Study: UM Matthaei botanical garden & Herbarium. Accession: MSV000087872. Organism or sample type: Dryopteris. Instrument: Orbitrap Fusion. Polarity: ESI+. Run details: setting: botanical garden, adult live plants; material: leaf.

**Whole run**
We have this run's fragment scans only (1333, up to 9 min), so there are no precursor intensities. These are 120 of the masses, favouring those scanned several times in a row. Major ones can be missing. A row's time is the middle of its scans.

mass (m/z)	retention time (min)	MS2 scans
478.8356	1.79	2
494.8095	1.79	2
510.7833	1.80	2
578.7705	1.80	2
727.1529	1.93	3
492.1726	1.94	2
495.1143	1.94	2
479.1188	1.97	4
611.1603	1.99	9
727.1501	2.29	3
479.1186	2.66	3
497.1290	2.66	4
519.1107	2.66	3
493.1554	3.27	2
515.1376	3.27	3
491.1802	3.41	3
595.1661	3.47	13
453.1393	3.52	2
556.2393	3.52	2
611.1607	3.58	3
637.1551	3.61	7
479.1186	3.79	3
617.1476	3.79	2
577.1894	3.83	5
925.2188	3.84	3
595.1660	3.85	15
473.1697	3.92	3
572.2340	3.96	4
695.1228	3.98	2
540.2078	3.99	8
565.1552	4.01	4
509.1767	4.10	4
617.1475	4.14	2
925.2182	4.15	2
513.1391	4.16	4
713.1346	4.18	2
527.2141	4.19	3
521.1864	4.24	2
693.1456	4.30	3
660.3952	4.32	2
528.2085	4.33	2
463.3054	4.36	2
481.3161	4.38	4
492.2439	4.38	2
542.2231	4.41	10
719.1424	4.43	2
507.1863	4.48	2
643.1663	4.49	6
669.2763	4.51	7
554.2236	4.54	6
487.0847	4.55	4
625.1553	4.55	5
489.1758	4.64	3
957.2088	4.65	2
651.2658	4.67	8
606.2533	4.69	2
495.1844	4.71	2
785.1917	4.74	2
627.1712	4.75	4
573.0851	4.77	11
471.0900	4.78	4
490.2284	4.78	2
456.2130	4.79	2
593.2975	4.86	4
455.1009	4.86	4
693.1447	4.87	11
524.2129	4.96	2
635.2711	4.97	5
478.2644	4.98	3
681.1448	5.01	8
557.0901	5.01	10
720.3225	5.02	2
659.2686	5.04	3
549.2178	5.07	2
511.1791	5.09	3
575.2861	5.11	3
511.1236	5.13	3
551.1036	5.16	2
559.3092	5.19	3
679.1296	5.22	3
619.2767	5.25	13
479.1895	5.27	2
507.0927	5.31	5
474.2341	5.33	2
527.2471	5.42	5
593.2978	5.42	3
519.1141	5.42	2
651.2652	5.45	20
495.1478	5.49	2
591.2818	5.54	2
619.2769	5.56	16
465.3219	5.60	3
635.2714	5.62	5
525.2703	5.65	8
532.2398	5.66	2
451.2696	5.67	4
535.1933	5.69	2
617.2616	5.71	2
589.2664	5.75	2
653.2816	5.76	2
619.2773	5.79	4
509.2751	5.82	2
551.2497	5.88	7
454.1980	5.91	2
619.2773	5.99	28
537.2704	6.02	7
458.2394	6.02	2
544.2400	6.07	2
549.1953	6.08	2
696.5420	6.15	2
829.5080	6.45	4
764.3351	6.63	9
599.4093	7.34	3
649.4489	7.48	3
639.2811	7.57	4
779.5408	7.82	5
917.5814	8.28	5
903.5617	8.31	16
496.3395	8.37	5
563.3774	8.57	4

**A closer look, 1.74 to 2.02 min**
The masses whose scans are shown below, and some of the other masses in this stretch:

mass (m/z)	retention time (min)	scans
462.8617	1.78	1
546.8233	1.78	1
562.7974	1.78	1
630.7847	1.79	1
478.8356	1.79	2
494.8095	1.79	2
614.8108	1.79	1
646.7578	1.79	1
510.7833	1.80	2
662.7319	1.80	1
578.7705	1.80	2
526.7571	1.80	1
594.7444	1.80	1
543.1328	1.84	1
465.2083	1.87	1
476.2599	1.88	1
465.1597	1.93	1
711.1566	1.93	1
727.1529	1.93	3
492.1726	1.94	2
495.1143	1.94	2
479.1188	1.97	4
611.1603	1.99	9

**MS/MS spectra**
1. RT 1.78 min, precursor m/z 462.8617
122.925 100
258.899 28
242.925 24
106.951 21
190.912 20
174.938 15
Likely inorganic or metal-containing ion. Estimated probability 0.80.

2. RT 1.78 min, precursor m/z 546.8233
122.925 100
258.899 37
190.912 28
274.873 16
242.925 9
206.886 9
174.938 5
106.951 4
Likely inorganic or metal-containing ion. Estimated probability 0.80.

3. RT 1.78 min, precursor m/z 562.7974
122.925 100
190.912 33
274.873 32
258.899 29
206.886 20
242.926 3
Likely inorganic or metal-containing ion. Estimated probability 0.80.

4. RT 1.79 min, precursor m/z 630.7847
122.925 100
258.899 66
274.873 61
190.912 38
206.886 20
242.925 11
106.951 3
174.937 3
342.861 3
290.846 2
Likely inorganic or metal-containing ion. Estimated probability 0.80.

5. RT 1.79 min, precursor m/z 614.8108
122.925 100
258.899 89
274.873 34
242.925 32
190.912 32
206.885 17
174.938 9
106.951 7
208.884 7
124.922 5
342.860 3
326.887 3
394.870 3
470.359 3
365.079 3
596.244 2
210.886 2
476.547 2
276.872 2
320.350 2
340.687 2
Likely inorganic or metal-containing ion. Estimated probability 0.80.

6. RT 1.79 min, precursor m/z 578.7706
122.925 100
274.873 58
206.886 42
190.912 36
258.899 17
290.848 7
Likely inorganic or metal-containing ion. Estimated probability 0.80.

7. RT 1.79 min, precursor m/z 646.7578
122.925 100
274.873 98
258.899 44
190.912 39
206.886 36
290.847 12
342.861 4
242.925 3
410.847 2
Likely inorganic or metal-containing ion. Estimated probability 0.80.

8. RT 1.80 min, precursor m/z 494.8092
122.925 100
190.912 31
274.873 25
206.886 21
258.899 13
Likely inorganic or metal-containing ion. Estimated probability 0.80.

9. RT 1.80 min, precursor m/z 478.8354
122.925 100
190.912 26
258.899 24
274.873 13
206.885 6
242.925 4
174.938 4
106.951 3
Likely inorganic or metal-containing ion. Estimated probability 0.80.

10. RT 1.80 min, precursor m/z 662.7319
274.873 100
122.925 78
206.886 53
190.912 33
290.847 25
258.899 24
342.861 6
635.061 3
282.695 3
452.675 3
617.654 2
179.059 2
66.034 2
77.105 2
Likely inorganic or metal-containing ion. Estimated probability 0.80.

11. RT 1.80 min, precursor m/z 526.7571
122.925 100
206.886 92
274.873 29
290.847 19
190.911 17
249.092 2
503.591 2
Likely inorganic or metal-containing ion. Estimated probability 0.80.

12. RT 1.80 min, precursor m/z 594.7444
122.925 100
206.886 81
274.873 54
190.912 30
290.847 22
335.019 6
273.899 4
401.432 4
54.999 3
Likely inorganic or metal-containing ion. Estimated probability 0.80.

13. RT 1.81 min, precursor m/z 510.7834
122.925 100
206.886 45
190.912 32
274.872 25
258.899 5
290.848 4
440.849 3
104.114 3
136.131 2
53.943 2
Likely inorganic or metal-containing ion. Estimated probability 0.80.

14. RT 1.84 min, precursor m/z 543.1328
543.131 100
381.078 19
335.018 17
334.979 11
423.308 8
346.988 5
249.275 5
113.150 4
Tentative composition C21H28NaO15+. A better scan would help confirm this.

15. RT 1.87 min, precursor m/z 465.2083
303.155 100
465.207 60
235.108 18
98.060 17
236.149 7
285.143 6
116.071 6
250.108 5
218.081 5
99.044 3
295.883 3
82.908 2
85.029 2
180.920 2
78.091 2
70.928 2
Tentatively COC1=C(NC(CCC(N)=O)COC2OC(CO)C(O)C(O)C2O)CC(O)(CO)CC1=O or a related isomer (C19H32N2O11, [M+H]+). Estimated probability 0.51.
Possible structures for C19H32N2O11 [M+H]+ (probability):
  COC1=C(NC(CCC(N)=O)COC2OC(CO)C(O)C(O)C2O)CC(O)(CO)CC1=O, p=0.38
  COC1=C(NC(CCC(N)=O)COC2C(CO)OC(O)C(O)C2O)CC(O)(CO)CC1=O, p=0.18
  COC1=C(NC(CO)CCC(N)=O)CC(CO)(OC2C(CO)OC(O)C(O)C2O)CC1=O, p=0.03
  something else, p=0.41
Annotated peaks:
  98.060 = C5H8NO+
  116.071 = C5H10NO2+
  218.081 = C12H12NO3+
  235.108 = C12H15N2O3+
  236.149 = C10H22NO5+
  250.108 = C13H16NO4+
  303.155 = C13H23N2O6+ (C6H10O5 lost)
  465.207 = C19H33N2O11+ (precursor)

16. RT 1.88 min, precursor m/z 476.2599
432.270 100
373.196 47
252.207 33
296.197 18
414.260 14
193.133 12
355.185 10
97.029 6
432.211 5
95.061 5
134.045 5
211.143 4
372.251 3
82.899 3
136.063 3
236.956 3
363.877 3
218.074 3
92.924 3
Neutral losses: CO2 to 432.270, C6H12O6 to 296.197. Small ions: 97.029 C5H5O2+. Tentative formulas, best first: C21H38N3O9+, score 0.10. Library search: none.

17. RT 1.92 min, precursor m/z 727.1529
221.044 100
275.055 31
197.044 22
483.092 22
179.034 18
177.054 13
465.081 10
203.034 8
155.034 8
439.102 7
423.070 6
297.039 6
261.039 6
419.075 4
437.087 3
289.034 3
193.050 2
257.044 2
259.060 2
Ion C34H31O18+, likely [M+H]+ of C34H30O18; structure open. Estimated probability 0.84.
Annotated peaks:
  155.034 = C7H7O4+
  177.054 = C10H9O3+
  179.034 = C9H7O4+
  197.044 = C9H9O5+
  203.034 = C11H7O4+
  221.044 = C11H9O5+
  261.039 = C13H9O6+
  275.055 = C14H11O6+
  297.039 = C16H9O6+
  423.070 = C22H15O9+
  439.102 = C23H19O9+
  465.081 = C24H17O10+
  483.092 = C24H19O11+

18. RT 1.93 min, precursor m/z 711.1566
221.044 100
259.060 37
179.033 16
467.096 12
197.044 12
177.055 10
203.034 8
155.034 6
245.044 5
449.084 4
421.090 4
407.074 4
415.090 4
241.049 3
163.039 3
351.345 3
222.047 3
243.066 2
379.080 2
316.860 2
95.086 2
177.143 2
Ion C34H31O17+, likely [M+H]+ of C34H30O17; structure open. A better scan would help confirm this. Estimated probability 0.77.
Annotated peaks:
  155.034 = C7H7O4+
  177.055 = C10H9O3+
  179.033 = C9H7O4+
  197.044 = C9H9O5+
  203.034 = C11H7O4+
  221.044 = C11H9O5+
  245.044 = C13H9O5+
  259.060 = C14H11O5+

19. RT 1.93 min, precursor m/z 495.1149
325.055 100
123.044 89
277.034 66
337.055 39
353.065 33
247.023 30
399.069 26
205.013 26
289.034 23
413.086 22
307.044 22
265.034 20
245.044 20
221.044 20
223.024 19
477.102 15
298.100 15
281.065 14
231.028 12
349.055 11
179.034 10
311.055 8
Tentative formulas, best first: C22H23O13+, score 0.80; C23H19N4O9+, score 0.11. The first would be C22H22O13 as [M+H]+. If C22H23O13+: fragment formulas: 477.102 C22H21O12+, 413.086 C21H17O9+, 353.065 C19H13O7+, 349.055 C16H13O9+, 337.055 C15H13O9+, 325.055 C14H13O9+, 311.055 C17H11O6+, 307.044 C14H11O8+, 289.034 C14H9O7+, 281.065 C13H13O7+, 277.034 C13H9O7+, 265.034 C12H9O7+, 247.023 C12H7O6+, 245.044 C13H9O5+, 231.028 C12H7O5+, 223.024 C10H7O6+, 221.044 C11H9O5+, 179.034 C9H7O4+, 123.044 C7H7O2+. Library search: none.

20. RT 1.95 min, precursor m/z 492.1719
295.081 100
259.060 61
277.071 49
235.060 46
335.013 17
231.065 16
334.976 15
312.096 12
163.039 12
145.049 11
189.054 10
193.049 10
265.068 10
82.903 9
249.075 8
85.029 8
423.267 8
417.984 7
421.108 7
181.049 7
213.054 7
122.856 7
Ion C20H30NO13+, likely [M+NH4]+ of C20H26O13; structure open. Estimated probability 0.95.
Annotated peaks:
  85.029 = C4H5O2+
  145.049 = C6H9O4+
  163.039 = C9H7O3+
  181.049 = C9H9O4+
  189.054 = C11H9O3+
  193.049 = C10H9O4+
  231.065 = C13H11O4+
  235.060 = C12H11O5+
  249.075 = C13H13O5+
  259.060 = C14H11O5+
  295.081 = C14H15O7+ (C6H15NO6 lost)
  335.013 = C10H9NO12+•

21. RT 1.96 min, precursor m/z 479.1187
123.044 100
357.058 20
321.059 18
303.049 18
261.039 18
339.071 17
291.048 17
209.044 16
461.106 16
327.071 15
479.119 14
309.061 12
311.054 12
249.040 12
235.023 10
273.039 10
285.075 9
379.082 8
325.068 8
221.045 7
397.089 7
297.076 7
Ion formula C22H23O12+; adduct and structure open. Estimated probability 0.99.
Annotated peaks:
  123.044 = C7H7O2+
  209.044 = C10H9O5+
  221.045 = C11H9O5+
  235.023 = C11H7O6+
  249.040 = C12H9O6+
  261.039 = C13H9O6+
  273.039 = C14H9O6+
  285.075 = C16H13O5+ (C6H10O7 lost)
  297.076 = C17H13O5+ (C5H10O7 lost)
  303.049 = C15H11O7+ (C7H12O5 lost)
  309.061 = C14H13O8+ (C8H10O4 lost)
  311.054 = C17H11O6+ (C5H12O6 lost)
  327.071 = C14H15O9+ (C8H8O3 lost)
  339.071 = C15H15O9+ (C7H8O3 lost)
  379.082 = C21H15O7+
  479.119 = C22H23O12+ (precursor)

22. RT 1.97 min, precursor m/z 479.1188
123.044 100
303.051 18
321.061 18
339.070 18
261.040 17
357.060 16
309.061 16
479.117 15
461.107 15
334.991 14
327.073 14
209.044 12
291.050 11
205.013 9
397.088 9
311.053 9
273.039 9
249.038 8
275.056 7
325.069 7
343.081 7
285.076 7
Ion formula C22H23O12+; adduct and structure open. Estimated probability 0.99.
Annotated peaks:
  123.044 = C7H7O2+
  209.044 = C10H9O5+
  249.038 = C12H9O6+
  261.040 = C13H9O6+
  273.039 = C14H9O6+
  275.056 = C14H11O6+
  285.076 = C16H13O5+ (C6H10O7 lost)
  291.050 = C14H11O7+ (C8H12O5 lost)
  303.051 = C15H11O7+ (C7H12O5 lost)
  309.061 = C14H13O8+ (C8H10O4 lost)
  321.061 = C15H13O8+ (C7H10O4 lost)
  343.081 = C18H15O7+ (C4H8O5 lost)
  357.060 = C18H13O8+ (C4H10O4 lost)
  461.107 = C22H21O11+ (H2O lost)
  479.117 = C22H23O12+ (precursor)

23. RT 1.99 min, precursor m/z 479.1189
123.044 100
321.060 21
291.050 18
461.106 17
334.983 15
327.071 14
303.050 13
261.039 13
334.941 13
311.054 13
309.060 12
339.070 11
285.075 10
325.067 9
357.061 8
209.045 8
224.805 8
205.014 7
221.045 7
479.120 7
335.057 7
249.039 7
Ion formula C22H23O12+; adduct and structure open. Estimated probability 0.99.
Annotated peaks:
  123.044 = C7H7O2+
  209.045 = C10H9O5+
  221.045 = C11H9O5+
  249.039 = C12H9O6+
  261.039 = C13H9O6+
  285.075 = C16H13O5+ (C6H10O7 lost)
  291.050 = C14H11O7+ (C8H12O5 lost)
  303.050 = C15H11O7+ (C7H12O5 lost)
  309.060 = C14H13O8+ (C8H10O4 lost)
  321.060 = C15H13O8+ (C7H10O4 lost)
  327.071 = C14H15O9+ (C8H8O3 lost)
  339.070 = C15H15O9+ (C7H8O3 lost)
  357.061 = C18H13O8+ (C4H10O4 lost)
  479.120 = C22H23O12+ (precursor)

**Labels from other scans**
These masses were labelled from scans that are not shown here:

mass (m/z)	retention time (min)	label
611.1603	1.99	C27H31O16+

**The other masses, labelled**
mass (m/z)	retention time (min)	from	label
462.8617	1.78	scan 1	probably an inorganic or metal-containing ion
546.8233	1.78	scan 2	probably an inorganic or metal-containing ion
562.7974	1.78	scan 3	probably an inorganic or metal-containing ion
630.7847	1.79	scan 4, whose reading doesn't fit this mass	unknown
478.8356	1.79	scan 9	probably an inorganic or metal-containing ion
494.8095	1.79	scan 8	probably an inorganic or metal-containing ion
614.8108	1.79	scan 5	probably an inorganic or metal-containing ion
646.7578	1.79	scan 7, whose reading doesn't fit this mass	unknown
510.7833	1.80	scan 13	probably an inorganic or metal-containing ion
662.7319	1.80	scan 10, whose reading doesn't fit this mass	unknown
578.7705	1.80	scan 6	probably an inorganic or metal-containing ion
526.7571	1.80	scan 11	probably an inorganic or metal-containing ion
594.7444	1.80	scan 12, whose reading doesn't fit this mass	unknown
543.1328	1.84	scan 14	tentatively C21H28NaO15+
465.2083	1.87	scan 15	tentatively COC1=C(NC(CCC(N)=O)COC2OC(CO)C(O)C(O)C2O)CC(O)(CO)CC1=O or an isomer, C19H32N2O11 [M+H]+
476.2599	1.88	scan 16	unknown
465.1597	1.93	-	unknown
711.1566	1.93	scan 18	probably C34H30O17 [M+H]+
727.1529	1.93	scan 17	probably C34H30O18 [M+H]+
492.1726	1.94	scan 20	probably C20H26O13 [M+NH4]+
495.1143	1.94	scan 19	unknown
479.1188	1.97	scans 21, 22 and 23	C22H23O12+